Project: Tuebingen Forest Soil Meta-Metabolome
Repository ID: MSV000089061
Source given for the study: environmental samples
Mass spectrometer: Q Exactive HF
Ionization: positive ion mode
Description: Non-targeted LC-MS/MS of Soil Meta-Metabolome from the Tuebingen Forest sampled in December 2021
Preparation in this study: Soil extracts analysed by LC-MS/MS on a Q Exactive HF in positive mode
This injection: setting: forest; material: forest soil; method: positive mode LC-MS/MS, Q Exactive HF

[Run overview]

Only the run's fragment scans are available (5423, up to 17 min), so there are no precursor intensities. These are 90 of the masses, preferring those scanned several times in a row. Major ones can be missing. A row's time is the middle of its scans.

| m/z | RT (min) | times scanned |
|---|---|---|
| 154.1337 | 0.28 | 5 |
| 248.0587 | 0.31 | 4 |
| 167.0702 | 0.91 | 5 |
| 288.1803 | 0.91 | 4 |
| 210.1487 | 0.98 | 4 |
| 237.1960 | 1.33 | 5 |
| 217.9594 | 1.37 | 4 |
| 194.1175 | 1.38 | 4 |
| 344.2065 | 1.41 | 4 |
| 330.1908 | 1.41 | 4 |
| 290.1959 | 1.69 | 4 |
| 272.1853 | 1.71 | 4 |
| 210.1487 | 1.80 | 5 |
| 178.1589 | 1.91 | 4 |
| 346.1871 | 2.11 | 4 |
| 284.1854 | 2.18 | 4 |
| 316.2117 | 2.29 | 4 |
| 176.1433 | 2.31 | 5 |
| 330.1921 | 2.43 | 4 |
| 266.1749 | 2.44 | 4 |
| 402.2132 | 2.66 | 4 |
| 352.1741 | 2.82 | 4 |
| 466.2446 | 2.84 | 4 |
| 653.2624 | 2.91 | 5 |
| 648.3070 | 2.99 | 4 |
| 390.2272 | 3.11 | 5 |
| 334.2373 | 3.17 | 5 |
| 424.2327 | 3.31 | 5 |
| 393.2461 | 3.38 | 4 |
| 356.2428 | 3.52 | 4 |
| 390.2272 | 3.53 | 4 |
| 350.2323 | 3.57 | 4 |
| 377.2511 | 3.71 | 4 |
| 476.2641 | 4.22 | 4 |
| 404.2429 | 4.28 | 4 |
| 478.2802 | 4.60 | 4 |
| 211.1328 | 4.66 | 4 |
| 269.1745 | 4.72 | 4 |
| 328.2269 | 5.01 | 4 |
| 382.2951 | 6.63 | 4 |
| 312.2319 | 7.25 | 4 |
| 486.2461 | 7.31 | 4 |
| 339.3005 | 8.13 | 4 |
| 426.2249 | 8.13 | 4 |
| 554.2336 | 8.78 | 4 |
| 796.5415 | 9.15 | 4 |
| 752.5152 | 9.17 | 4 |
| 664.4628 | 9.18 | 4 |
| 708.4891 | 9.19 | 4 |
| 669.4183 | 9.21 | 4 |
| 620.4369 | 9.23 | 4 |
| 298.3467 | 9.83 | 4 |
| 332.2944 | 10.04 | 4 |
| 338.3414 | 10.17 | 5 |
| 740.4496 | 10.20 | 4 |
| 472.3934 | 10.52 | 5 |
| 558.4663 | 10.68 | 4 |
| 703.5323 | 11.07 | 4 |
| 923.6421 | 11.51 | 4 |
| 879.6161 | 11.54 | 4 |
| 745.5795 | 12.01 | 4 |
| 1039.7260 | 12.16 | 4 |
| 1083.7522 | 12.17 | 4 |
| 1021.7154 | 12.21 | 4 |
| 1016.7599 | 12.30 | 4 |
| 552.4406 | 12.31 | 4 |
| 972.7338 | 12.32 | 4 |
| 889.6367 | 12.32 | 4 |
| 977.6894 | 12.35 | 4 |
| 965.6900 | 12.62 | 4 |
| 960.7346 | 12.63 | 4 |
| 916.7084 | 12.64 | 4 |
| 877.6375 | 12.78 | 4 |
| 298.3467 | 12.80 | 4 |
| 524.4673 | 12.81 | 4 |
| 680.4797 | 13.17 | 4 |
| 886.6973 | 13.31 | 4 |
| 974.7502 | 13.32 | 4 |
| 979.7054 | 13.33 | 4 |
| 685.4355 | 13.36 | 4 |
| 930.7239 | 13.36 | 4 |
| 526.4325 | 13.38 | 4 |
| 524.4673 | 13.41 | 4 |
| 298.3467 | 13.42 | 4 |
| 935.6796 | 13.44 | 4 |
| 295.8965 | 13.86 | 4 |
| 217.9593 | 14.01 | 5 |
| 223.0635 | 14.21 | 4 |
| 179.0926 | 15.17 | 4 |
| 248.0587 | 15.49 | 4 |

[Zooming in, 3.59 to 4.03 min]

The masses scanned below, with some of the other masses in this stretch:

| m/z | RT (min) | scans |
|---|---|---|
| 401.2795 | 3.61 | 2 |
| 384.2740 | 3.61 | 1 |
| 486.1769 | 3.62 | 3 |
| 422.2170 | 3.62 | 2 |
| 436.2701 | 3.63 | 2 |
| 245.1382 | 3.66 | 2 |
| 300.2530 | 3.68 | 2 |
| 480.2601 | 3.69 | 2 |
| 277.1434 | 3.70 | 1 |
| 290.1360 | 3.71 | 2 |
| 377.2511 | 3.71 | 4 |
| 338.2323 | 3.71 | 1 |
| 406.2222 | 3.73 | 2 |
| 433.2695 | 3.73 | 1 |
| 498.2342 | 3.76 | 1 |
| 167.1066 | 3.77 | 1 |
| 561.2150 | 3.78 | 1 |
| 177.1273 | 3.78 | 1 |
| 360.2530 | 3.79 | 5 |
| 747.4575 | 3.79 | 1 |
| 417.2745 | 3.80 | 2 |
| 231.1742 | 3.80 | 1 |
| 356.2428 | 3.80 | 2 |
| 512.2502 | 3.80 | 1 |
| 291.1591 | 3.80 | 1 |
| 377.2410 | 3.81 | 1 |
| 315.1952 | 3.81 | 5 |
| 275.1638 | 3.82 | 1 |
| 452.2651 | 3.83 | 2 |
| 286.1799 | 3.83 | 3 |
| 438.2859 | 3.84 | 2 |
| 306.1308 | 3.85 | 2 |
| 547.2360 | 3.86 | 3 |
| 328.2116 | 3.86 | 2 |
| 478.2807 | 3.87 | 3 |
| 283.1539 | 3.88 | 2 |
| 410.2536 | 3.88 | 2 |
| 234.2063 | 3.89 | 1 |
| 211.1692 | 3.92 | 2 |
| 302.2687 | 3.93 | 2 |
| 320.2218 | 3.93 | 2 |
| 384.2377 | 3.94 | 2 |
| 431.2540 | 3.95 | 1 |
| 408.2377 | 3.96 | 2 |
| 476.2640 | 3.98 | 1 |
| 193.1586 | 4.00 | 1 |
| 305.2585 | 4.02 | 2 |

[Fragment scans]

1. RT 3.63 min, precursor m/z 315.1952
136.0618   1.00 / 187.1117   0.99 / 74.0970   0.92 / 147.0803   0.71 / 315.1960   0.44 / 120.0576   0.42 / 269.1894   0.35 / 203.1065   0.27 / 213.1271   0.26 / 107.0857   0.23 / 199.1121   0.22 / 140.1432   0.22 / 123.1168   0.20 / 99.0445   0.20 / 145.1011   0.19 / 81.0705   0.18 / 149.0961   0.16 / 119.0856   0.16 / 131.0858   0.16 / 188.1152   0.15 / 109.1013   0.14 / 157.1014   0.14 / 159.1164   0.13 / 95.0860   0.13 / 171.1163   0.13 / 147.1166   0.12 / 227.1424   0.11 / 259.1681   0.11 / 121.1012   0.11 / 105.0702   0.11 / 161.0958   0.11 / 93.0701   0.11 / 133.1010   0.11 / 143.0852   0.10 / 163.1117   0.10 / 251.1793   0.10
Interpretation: Ion formula probably C20H27O3+. May be an in-source fragment. Confidence 0.83.
Peak formulas, by exact mass:
  m/z 81.0705 C6H9+
  m/z 93.0701 C7H9+
  m/z 95.0860 C7H11+
  m/z 99.0445 C5H7O2+
  m/z 105.0702 C8H9+
  m/z 107.0857 C8H11+
  m/z 109.1013 C8H13+
  m/z 119.0856 C9H11+
  m/z 120.0576 C8H8O+•
  m/z 143.0852 C11H11+
  m/z 147.0803 C10H11O+
  m/z 149.0961 C10H13O+
  m/z 161.0958 C11H13O+
  m/z 163.1117 C11H15O+
  m/z 187.1117 C13H15O+
  m/z 199.1121 C14H15O+
  m/z 203.1065 C13H15O2+
  m/z 213.1271 C15H17O+
  m/z 227.1424 C16H19O+ (C4H8O2 lost)
  m/z 251.1793 C19H23+ (CH2O2 + H2O lost)
  m/z 269.1894 C19H25O+ (CH2O2 lost)
  m/z 315.1960 C20H27O3+ (precursor)

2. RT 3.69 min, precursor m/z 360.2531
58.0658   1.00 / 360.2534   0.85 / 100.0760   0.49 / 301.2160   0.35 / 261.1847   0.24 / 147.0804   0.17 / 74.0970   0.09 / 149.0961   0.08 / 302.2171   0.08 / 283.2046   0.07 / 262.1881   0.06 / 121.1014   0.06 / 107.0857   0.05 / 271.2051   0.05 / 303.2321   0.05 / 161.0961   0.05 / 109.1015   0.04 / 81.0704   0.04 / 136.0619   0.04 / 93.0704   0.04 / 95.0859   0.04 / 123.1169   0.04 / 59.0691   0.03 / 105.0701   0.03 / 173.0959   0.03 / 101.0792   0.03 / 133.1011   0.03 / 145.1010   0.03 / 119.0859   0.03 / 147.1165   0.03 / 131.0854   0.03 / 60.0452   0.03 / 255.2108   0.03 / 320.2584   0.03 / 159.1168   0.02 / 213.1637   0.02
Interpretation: The ion is C22H34NO3+. Confidence 0.99.
Peak formulas, by exact mass:
  m/z 58.0658 C3H8N+
  m/z 74.0970 C4H12N+
  m/z 100.0760 C5H10NO+
  m/z 107.0857 C8H11+
  m/z 147.0804 C10H11O+
  m/z 149.0961 C10H13O+
  m/z 161.0961 C11H13O+
  m/z 261.1847 C17H25O2+ (C5H9NO lost)
  m/z 271.2051 C19H27O+ (C3H7NO2 lost)
  m/z 301.2160 C20H29O2+ (C2H5NO lost)
  m/z 303.2321 C20H31O2+ (C2H3NO lost)
  m/z 360.2534 C22H34NO3+ (precursor)

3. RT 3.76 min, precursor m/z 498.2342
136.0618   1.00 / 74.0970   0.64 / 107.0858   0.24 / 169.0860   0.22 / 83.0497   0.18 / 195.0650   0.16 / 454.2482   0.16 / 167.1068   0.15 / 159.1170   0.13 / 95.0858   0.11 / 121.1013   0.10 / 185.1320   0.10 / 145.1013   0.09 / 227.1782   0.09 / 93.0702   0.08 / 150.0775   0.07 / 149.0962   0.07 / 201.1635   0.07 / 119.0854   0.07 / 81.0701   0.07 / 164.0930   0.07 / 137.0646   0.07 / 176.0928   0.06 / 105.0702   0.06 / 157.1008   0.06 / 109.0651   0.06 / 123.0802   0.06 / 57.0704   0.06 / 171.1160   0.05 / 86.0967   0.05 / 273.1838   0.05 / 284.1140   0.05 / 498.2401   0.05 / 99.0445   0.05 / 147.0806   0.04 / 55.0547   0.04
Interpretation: Small ions: 167.1068 C10H15O2+, 164.0930 C7H10N5+, 150.0775 C6H8N5+, 149.0962 C10H13O+, 123.0802 C8H11O+, 119.0854 C9H11+, 109.0651 C7H9O+, 107.0858 C8H11+, 105.0702 C8H9+, 95.0858 C7H11+, 93.0702 C7H9+, 86.0967 C5H12N+, 83.0497 C5H7O+, 81.0701 C6H9+, 57.0704 C4H9+.

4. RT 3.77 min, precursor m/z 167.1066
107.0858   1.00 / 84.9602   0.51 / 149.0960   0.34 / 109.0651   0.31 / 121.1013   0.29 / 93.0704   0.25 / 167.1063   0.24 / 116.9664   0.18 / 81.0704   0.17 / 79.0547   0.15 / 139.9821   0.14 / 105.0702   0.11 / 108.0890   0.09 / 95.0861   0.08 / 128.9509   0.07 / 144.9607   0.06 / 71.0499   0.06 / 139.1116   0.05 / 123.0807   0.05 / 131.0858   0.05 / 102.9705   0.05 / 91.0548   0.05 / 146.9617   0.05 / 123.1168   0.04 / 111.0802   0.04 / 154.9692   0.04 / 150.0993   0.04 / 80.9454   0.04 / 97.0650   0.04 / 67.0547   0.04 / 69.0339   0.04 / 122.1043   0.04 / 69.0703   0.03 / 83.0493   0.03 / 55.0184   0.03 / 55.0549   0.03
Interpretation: The ion is C10H15O2+. Confidence 1.00.
Peak formulas, by exact mass:
  m/z 71.0499 C4H7O+ (C6H8O lost)
  m/z 79.0547 C6H7+ (C4H8O2 lost)
  m/z 81.0704 C6H9+ (C4H6O2 lost)
  m/z 91.0548 C7H7+ (C3H8O2 lost)
  m/z 93.0704 C7H9+ (C3H6O2 lost)
  m/z 95.0861 C7H11+ (C3H4O2 lost)
  m/z 105.0702 C8H9+ (C2H6O2 lost)
  m/z 107.0858 C8H11+ (C2H4O2 lost)
  m/z 109.0651 C7H9O+ (C3H6O lost)
  m/z 111.0802 C7H11O+ (C3H4O lost)
  m/z 123.0807 C8H11O+ (C2H4O lost)
  m/z 139.1116 C9H15O+ (CO lost)
  m/z 149.0960 C10H13O+ (H2O lost)
  m/z 167.1063 C10H15O2+ (precursor)

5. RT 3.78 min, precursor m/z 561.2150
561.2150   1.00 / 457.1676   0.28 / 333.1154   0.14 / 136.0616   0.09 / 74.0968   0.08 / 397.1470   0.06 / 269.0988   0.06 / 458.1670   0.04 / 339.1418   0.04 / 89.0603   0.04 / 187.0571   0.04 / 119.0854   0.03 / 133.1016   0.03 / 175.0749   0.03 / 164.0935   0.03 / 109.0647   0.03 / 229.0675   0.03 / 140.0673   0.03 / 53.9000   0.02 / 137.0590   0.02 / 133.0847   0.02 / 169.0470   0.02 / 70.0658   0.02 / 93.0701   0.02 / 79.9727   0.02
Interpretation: Small ions: 164.0935 C7H10N5+, 119.0854 C9H11+, 109.0647 C7H9O+, 93.0701 C7H9+, 74.0968 C4H12N+.

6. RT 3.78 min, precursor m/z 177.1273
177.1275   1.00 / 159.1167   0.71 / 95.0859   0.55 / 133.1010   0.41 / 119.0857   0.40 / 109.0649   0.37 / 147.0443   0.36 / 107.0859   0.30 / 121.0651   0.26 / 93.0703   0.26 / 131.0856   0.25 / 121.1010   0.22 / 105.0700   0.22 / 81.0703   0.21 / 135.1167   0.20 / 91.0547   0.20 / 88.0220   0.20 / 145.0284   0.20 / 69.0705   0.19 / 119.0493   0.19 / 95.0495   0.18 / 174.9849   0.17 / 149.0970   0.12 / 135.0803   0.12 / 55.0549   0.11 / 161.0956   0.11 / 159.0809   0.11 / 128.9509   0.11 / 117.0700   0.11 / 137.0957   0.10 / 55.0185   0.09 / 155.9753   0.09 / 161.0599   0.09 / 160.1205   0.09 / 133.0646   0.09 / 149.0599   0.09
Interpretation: The ion is C12H17O+. Confidence 1.00.
Peak formulas, by exact mass:
  m/z 55.0185 C3H3O+
  m/z 55.0549 C4H7+
  m/z 69.0705 C5H9+
  m/z 81.0703 C6H9+ (C6H8O lost)
  m/z 91.0547 C7H7+ (C5H10O lost)
  m/z 93.0703 C7H9+ (C5H8O lost)
  m/z 95.0495 C6H7O+ (C6H10 lost)
  m/z 95.0859 C7H11+ (C5H6O lost)
  m/z 105.0700 C8H9+ (C4H8O lost)
  m/z 107.0859 C8H11+ (C4H6O lost)
  m/z 109.0649 C7H9O+ (C5H8 lost)
  m/z 117.0700 C9H9+ (C3H8O lost)
  m/z 119.0493 C8H7O+ (C4H10 lost)
  m/z 119.0857 C9H11+ (C3H6O lost)
  m/z 121.0651 C8H9O+ (C4H8 lost)
  m/z 133.0646 C9H9O+ (C3H8 lost)
  m/z 135.0803 C9H11O+ (C3H6 lost)
  m/z 137.0957 C9H13O+ (C3H4 lost)
  m/z 149.0970 C10H13O+ (C2H4 lost)
  m/z 161.0956 C11H13O+ (CH4 lost)
  m/z 177.1275 C12H17O+ (precursor)

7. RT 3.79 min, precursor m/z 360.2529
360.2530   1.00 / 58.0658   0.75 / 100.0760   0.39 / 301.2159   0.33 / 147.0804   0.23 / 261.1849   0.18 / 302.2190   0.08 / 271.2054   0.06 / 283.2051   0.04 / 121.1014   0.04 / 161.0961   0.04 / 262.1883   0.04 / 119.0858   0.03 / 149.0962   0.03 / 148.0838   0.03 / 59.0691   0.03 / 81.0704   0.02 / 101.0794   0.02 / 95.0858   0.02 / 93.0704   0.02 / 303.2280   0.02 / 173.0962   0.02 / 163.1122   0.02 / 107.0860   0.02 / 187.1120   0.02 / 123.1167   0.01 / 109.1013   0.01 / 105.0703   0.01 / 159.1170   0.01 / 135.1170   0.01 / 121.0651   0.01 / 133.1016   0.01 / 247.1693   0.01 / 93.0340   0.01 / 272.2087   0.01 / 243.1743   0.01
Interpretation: The ion is C22H34NO3+. Confidence 0.99.
Peak formulas, by exact mass:
  m/z 58.0658 C3H8N+
  m/z 100.0760 C5H10NO+
  m/z 119.0858 C9H11+
  m/z 147.0804 C10H11O+
  m/z 149.0962 C10H13O+
  m/z 161.0961 C11H13O+
  m/z 261.1849 C17H25O2+ (C5H9NO lost)
  m/z 271.2054 C19H27O+ (C3H7NO2 lost)
  m/z 283.2051 C20H27O+ (C2H7NO2 lost)
  m/z 301.2159 C20H29O2+ (C2H5NO lost)
  m/z 360.2530 C22H34NO3+ (precursor)

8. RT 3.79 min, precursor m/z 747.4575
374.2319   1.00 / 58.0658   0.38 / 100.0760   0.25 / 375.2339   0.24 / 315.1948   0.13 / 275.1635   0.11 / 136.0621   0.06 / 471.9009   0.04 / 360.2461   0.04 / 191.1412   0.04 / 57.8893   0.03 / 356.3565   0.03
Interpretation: Possibly a dimer of the ion at 374.2319. Small ions: 100.0760 C5H10NO+.

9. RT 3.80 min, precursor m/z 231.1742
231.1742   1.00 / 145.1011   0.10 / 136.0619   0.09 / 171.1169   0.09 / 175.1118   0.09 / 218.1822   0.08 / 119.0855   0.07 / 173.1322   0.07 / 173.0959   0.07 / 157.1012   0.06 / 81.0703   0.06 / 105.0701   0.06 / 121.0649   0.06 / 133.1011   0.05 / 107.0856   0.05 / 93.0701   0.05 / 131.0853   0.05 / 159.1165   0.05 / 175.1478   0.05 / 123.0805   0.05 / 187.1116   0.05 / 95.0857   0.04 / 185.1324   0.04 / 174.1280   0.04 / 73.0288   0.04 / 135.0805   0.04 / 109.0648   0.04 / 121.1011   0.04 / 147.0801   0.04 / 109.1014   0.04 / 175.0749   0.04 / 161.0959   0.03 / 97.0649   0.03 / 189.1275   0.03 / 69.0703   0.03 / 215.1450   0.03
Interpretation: The ion is C16H23O+. Confidence 0.99.
Peak formulas, by exact mass:
  m/z 69.0703 C5H9+
  m/z 81.0703 C6H9+
  m/z 93.0701 C7H9+
  m/z 95.0857 C7H11+
  m/z 97.0649 C6H9O+
  m/z 105.0701 C8H9+
  m/z 107.0856 C8H11+
  m/z 109.0648 C7H9O+
  m/z 109.1014 C8H13+
  m/z 119.0855 C9H11+
  m/z 121.0649 C8H9O+
  m/z 123.0805 C8H11O+
  m/z 135.0805 C9H11O+ (C7H12 lost)
  m/z 147.0801 C10H11O+ (C6H12 lost)
  m/z 161.0959 C11H13O+ (C5H10 lost)
  m/z 173.0959 C12H13O+ (C4H10 lost)
  m/z 175.1118 C12H15O+ (C4H8 lost)
  m/z 175.1478 C13H19+ (C3H4O lost)
  m/z 185.1324 C14H17+ (C2H6O lost)
  m/z 187.1116 C13H15O+ (C3H8 lost)
  m/z 189.1275 C13H17O+ (C3H6 lost)
  m/z 231.1742 C16H23O+ (precursor)

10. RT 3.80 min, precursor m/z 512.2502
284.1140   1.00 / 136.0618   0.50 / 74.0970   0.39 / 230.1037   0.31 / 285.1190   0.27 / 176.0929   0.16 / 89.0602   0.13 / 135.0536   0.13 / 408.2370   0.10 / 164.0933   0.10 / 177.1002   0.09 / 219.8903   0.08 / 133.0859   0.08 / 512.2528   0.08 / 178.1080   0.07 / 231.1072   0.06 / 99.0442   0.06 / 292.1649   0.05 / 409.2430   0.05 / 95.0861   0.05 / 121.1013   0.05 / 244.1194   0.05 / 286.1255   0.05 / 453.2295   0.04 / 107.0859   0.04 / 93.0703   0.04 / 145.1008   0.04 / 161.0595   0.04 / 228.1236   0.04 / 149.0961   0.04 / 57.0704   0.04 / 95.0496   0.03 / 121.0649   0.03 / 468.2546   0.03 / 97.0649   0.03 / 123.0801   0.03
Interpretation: Small ions: 164.0933 C7H10N5+, 99.0442 C5H7O2+, 89.0602 C4H9O2+, 74.0970 C4H12N+. Ranked ion formulas (unconfirmed): C26H34N5O6+, score 0.17.

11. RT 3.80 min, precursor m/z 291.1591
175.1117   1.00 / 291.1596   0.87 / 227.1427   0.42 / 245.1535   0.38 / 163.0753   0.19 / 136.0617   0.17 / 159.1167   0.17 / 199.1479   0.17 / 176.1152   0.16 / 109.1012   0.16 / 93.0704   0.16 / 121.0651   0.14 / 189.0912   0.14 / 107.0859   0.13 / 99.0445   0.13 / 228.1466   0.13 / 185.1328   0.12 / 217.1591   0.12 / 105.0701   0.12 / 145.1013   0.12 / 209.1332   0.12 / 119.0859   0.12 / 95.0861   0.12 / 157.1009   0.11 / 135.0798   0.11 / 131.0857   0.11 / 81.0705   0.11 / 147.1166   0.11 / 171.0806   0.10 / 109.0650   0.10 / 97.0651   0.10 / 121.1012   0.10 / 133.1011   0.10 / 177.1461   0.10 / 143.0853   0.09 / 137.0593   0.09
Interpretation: The ion is C17H23O4+. Confidence 1.00.
Peak formulas, by exact mass:
  m/z 81.0705 C6H9+
  m/z 93.0704 C7H9+
  m/z 95.0861 C7H11+
  m/z 97.0651 C6H9O+
  m/z 99.0445 C5H7O2+
  m/z 105.0701 C8H9+
  m/z 107.0859 C8H11+
  m/z 109.0650 C7H9O+
  m/z 109.1012 C8H13+
  m/z 119.0859 C9H11+
  m/z 121.0651 C8H9O+
  m/z 135.0798 C9H11O+
  m/z 137.0593 C8H9O2+
  m/z 143.0853 C11H11+
  m/z 163.0753 C10H11O2+
  m/z 171.0806 C12H11O+
  m/z 175.1117 C12H15O+
  m/z 185.1328 C14H17+
  m/z 189.0912 C12H13O2+
  m/z 199.1479 C15H19+ (C2H4O4 lost)
  m/z 209.1332 C16H17+
  m/z 217.1591 C15H21O+ (C2H2O3 lost)
  m/z 227.1427 C16H19O+ (CH2O2 + H2O lost)
  m/z 245.1535 C16H21O2+ (CH2O2 lost)
  m/z 291.1596 C17H23O4+ (precursor)

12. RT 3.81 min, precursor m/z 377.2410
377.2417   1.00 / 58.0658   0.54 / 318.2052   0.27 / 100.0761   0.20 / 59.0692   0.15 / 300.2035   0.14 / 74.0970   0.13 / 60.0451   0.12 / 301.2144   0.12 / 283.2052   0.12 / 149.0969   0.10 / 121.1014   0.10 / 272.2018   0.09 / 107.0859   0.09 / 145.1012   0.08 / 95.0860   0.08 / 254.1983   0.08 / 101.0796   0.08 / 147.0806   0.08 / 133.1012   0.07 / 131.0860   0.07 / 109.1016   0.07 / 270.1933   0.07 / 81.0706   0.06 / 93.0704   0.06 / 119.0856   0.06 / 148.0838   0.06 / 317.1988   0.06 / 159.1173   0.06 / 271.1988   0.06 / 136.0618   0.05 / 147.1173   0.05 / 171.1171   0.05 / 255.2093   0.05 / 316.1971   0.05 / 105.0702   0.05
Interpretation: Small ions: 119.0856 C9H11+, 109.1016 C8H13+, 107.0859 C8H11+, 105.0702 C8H9+, 100.0761 C5H10NO+, 95.0860 C7H11+, 93.0704 C7H9+.

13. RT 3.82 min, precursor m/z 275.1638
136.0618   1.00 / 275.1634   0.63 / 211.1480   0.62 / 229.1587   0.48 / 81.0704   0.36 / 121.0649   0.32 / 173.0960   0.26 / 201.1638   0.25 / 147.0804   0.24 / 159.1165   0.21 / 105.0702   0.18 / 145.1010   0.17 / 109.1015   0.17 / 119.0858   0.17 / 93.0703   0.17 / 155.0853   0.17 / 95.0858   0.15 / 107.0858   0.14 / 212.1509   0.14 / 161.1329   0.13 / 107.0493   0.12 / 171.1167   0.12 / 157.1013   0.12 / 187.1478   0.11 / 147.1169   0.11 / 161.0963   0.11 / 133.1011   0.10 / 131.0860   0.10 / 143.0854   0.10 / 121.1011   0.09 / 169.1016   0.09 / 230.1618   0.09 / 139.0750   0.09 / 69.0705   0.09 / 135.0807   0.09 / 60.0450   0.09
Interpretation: Likely formula C17H22O3 ([M+H]+, ion C17H23O3+). Confidence 0.93.
Peak formulas, by exact mass:
  m/z 69.0705 C5H9+
  m/z 81.0704 C6H9+
  m/z 93.0703 C7H9+
  m/z 95.0858 C7H11+
  m/z 105.0702 C8H9+
  m/z 107.0493 C7H7O+
  m/z 107.0858 C8H11+
  m/z 109.1015 C8H13+
  m/z 119.0858 C9H11+
  m/z 121.0649 C8H9O+
  m/z 135.0807 C9H11O+
  m/z 139.0750 C8H11O2+
  m/z 143.0854 C11H11+
  m/z 147.0804 C10H11O+
  m/z 155.0853 C12H11+
  m/z 161.0963 C11H13O+
  m/z 161.1329 C12H17+
  m/z 169.1016 C13H13+
  m/z 173.0960 C12H13O+
  m/z 187.1478 C14H19+ (C3H4O3 lost)
  m/z 201.1638 C15H21+ (C2H2O3 lost)
  m/z 211.1480 C16H19+ (CH2O2 + H2O lost)
  m/z 229.1587 C16H21O+ (CH2O2 lost)
  m/z 275.1634 C17H23O3+ (precursor)

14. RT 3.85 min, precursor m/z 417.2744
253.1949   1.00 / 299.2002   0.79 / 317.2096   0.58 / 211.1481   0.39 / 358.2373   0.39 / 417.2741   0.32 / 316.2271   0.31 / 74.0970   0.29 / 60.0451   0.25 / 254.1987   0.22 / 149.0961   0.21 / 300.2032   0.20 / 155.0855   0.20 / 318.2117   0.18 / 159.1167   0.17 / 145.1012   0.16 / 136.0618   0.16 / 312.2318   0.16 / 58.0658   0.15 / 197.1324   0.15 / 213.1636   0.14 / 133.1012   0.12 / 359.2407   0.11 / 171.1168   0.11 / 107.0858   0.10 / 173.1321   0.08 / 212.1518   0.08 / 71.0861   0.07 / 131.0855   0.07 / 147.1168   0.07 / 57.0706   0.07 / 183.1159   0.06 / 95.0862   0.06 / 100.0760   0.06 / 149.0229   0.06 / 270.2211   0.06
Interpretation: The ion is C24H37N2O4+. This ion alone may not settle the call. Confidence 0.97.
Peak formulas, by exact mass:
  m/z 57.0706 C4H9+
  m/z 58.0658 C3H8N+
  m/z 60.0451 C2H6NO+
  m/z 71.0861 C5H11+
  m/z 74.0970 C4H12N+
  m/z 95.0862 C7H11+
  m/z 100.0760 C5H10NO+
  m/z 107.0858 C8H11+
  m/z 149.0229 C8H5O3+
  m/z 149.0961 C10H13O+
  m/z 155.0855 C12H11+
  m/z 197.1324 C15H17+
  m/z 211.1481 C16H19+
  m/z 213.1636 C16H21+
  m/z 253.1949 C19H25+
  m/z 270.2211 C19H28N+
  m/z 299.2002 C20H27O2+
  m/z 312.2318 C21H30NO+
  m/z 316.2271 C20H30NO2+
  m/z 358.2373 C22H32NO3+ (C2H5NO lost)
  m/z 417.2741 C24H37N2O4+ (precursor)

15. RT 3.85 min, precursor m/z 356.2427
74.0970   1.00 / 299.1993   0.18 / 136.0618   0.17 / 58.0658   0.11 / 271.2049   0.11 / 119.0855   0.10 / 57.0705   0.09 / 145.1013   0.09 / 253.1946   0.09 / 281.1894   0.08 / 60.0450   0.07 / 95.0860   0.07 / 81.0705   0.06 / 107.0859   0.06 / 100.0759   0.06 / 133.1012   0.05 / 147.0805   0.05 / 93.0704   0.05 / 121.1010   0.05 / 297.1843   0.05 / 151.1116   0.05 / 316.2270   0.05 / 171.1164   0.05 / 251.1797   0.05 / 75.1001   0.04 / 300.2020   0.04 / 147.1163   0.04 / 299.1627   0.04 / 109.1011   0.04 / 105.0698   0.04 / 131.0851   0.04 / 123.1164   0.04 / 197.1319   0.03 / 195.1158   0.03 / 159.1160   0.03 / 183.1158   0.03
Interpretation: The ion is C19H34NO5+. A better scan would help confirm this. Confidence 0.94.
Peak formulas, by exact mass:
  m/z 57.0705 C4H9+
  m/z 81.0705 C6H9+
  m/z 93.0704 C7H9+
  m/z 95.0860 C7H11+
  m/z 107.0859 C8H11+
  m/z 119.0855 C9H11+
  m/z 147.0805 C10H11O+
  m/z 151.1116 C10H15O+

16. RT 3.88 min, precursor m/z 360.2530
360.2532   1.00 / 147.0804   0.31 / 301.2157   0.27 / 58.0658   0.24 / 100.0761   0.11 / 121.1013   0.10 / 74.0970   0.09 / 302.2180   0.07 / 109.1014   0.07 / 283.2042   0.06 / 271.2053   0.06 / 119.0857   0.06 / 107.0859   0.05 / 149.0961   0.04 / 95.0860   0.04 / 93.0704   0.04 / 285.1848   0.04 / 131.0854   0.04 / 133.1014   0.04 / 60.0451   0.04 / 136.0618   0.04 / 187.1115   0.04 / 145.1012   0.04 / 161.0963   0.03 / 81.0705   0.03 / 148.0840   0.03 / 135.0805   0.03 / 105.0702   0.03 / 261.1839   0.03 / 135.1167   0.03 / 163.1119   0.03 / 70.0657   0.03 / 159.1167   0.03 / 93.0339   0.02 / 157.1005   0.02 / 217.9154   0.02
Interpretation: The ion is C22H34NO3+. Confidence 0.99.
Peak formulas, by exact mass:
  m/z 58.0658 C3H8N+
  m/z 60.0451 C2H6NO+
  m/z 70.0657 C4H8N+
  m/z 74.0970 C4H12N+
  m/z 81.0705 C6H9+
  m/z 93.0339 C6H5O+
  m/z 93.0704 C7H9+
  m/z 95.0860 C7H11+
  m/z 100.0761 C5H10NO+
  m/z 105.0702 C8H9+
  m/z 107.0859 C8H11+
  m/z 109.1014 C8H13+
  m/z 119.0857 C9H11+
  m/z 135.0805 C9H11O+
  m/z 147.0804 C10H11O+
  m/z 149.0961 C10H13O+
  m/z 161.0963 C11H13O+
  m/z 163.1119 C11H15O+
  m/z 187.1115 C13H15O+
  m/z 271.2053 C19H27O+ (C3H7NO2 lost)
  m/z 285.1848 C19H25O2+ (C3H9NO lost)
  m/z 301.2157 C20H29O2+ (C2H5NO lost)
  m/z 360.2532 C22H34NO3+ (precursor)

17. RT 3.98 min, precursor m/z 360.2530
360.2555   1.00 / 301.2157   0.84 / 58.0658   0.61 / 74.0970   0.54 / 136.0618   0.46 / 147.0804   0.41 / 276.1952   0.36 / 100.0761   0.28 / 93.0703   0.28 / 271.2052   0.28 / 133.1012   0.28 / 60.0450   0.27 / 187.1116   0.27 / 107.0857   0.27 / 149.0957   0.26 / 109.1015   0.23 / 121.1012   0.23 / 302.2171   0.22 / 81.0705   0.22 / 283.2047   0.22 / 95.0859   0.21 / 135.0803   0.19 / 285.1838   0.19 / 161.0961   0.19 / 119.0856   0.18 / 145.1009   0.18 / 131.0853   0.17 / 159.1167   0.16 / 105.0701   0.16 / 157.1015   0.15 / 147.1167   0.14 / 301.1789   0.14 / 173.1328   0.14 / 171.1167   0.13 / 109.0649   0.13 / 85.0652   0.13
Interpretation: The ion is C22H34NO3+. Confidence 0.99.
Peak formulas, by exact mass:
  m/z 58.0658 C3H8N+
  m/z 60.0450 C2H6NO+
  m/z 74.0970 C4H12N+
  m/z 81.0705 C6H9+
  m/z 85.0652 C5H9O+
  m/z 93.0703 C7H9+
  m/z 95.0859 C7H11+
  m/z 100.0761 C5H10NO+
  m/z 105.0701 C8H9+
  m/z 107.0857 C8H11+
  m/z 109.0649 C7H9O+
  m/z 109.1015 C8H13+
  m/z 119.0856 C9H11+
  m/z 135.0803 C9H11O+
  m/z 147.0804 C10H11O+
  m/z 149.0957 C10H13O+
  m/z 161.0961 C11H13O+
  m/z 187.1116 C13H15O+
  m/z 271.2052 C19H27O+ (C3H7NO2 lost)
  m/z 276.1952 C17H26NO2+ (C5H8O lost)
  m/z 301.2157 C20H29O2+ (C2H5NO lost)
  m/z 360.2555 C22H34NO3+ (precursor)

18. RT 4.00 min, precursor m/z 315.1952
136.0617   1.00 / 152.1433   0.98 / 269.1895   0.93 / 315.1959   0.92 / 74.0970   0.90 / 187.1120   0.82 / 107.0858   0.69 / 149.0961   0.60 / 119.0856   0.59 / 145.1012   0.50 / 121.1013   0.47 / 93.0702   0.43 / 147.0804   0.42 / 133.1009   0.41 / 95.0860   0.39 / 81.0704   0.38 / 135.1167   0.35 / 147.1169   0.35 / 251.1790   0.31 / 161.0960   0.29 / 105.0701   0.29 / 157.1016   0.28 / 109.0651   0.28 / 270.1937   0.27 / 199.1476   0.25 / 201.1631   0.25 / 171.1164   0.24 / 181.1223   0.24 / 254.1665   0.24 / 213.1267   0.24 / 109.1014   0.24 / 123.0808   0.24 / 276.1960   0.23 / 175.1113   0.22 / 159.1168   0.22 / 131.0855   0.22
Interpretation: Neutral losses: CH2O2 to 269.1895, CH2O2 + H2O to 251.1790. Small ions: 161.0960 C11H13O+, 152.1433 C10H18N+, 149.0961 C10H13O+, 147.0804 C10H11O+, 123.0808 C8H11O+, 119.0856 C9H11+, 109.1014 C8H13+, 109.0651 C7H9O+, 107.0858 C8H11+, 105.0701 C8H9+, 95.0860 C7H11+, 93.0702 C7H9+, 81.0704 C6H9+, 74.0970 C4H12N+.

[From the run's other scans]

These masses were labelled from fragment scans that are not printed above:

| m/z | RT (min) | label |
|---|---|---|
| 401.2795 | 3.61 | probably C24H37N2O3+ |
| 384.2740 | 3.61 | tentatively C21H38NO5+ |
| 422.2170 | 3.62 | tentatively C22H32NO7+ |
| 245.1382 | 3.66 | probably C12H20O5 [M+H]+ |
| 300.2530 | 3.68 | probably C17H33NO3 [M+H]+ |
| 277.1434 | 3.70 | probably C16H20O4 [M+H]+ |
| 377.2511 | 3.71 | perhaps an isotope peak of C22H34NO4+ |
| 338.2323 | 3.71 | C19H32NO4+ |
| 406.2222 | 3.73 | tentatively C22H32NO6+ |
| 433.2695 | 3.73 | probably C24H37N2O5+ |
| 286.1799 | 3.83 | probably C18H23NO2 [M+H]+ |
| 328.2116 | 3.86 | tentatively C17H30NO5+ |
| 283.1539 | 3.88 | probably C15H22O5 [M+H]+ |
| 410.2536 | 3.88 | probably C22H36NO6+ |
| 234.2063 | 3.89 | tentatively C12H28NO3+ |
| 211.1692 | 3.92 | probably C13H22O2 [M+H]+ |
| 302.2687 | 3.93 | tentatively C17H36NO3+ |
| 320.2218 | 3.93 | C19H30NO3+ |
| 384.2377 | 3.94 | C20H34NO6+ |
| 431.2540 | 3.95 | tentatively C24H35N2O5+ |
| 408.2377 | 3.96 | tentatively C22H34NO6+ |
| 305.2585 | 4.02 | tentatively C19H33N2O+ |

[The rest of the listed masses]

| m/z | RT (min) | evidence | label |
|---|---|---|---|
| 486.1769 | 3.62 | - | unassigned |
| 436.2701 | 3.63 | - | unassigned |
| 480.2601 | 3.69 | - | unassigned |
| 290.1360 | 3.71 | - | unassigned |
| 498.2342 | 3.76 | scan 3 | unassigned |
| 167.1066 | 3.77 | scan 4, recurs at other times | C10H15O2+ (perhaps background, or a peak's tail) |
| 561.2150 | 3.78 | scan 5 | unassigned |
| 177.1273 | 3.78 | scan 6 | C12H17O+ |
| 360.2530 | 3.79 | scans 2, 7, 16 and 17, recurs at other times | C22H34NO3+ (perhaps background, or a peak's tail) |
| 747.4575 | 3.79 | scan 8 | unassigned |
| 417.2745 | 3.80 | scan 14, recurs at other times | probably C24H37N2O4+ (perhaps background, or a peak's tail) |
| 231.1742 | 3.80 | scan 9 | C16H23O+ |
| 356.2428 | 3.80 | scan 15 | probably C19H34NO5+ |
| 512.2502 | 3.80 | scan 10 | unassigned |
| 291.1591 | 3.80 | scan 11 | C17H23O4+ |
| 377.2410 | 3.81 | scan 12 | unassigned |
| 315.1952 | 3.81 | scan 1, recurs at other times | tentatively C20H27O3+ (perhaps background, or a peak's tail) |
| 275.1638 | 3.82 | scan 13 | probably C17H22O3 [M+H]+ |
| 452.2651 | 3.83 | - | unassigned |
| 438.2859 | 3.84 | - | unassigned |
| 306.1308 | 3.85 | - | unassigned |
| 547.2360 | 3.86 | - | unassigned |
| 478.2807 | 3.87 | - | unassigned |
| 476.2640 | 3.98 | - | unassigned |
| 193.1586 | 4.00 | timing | probably [M+H-H2O]+ of the molecule that gives 211.1692 (C13H22O2) |

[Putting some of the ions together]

- At 3.92 min, 2 masses probably come from one molecule, C13H22O2: 211.1692 [M+H]+ and 193.1586 [M+H-H2O]+.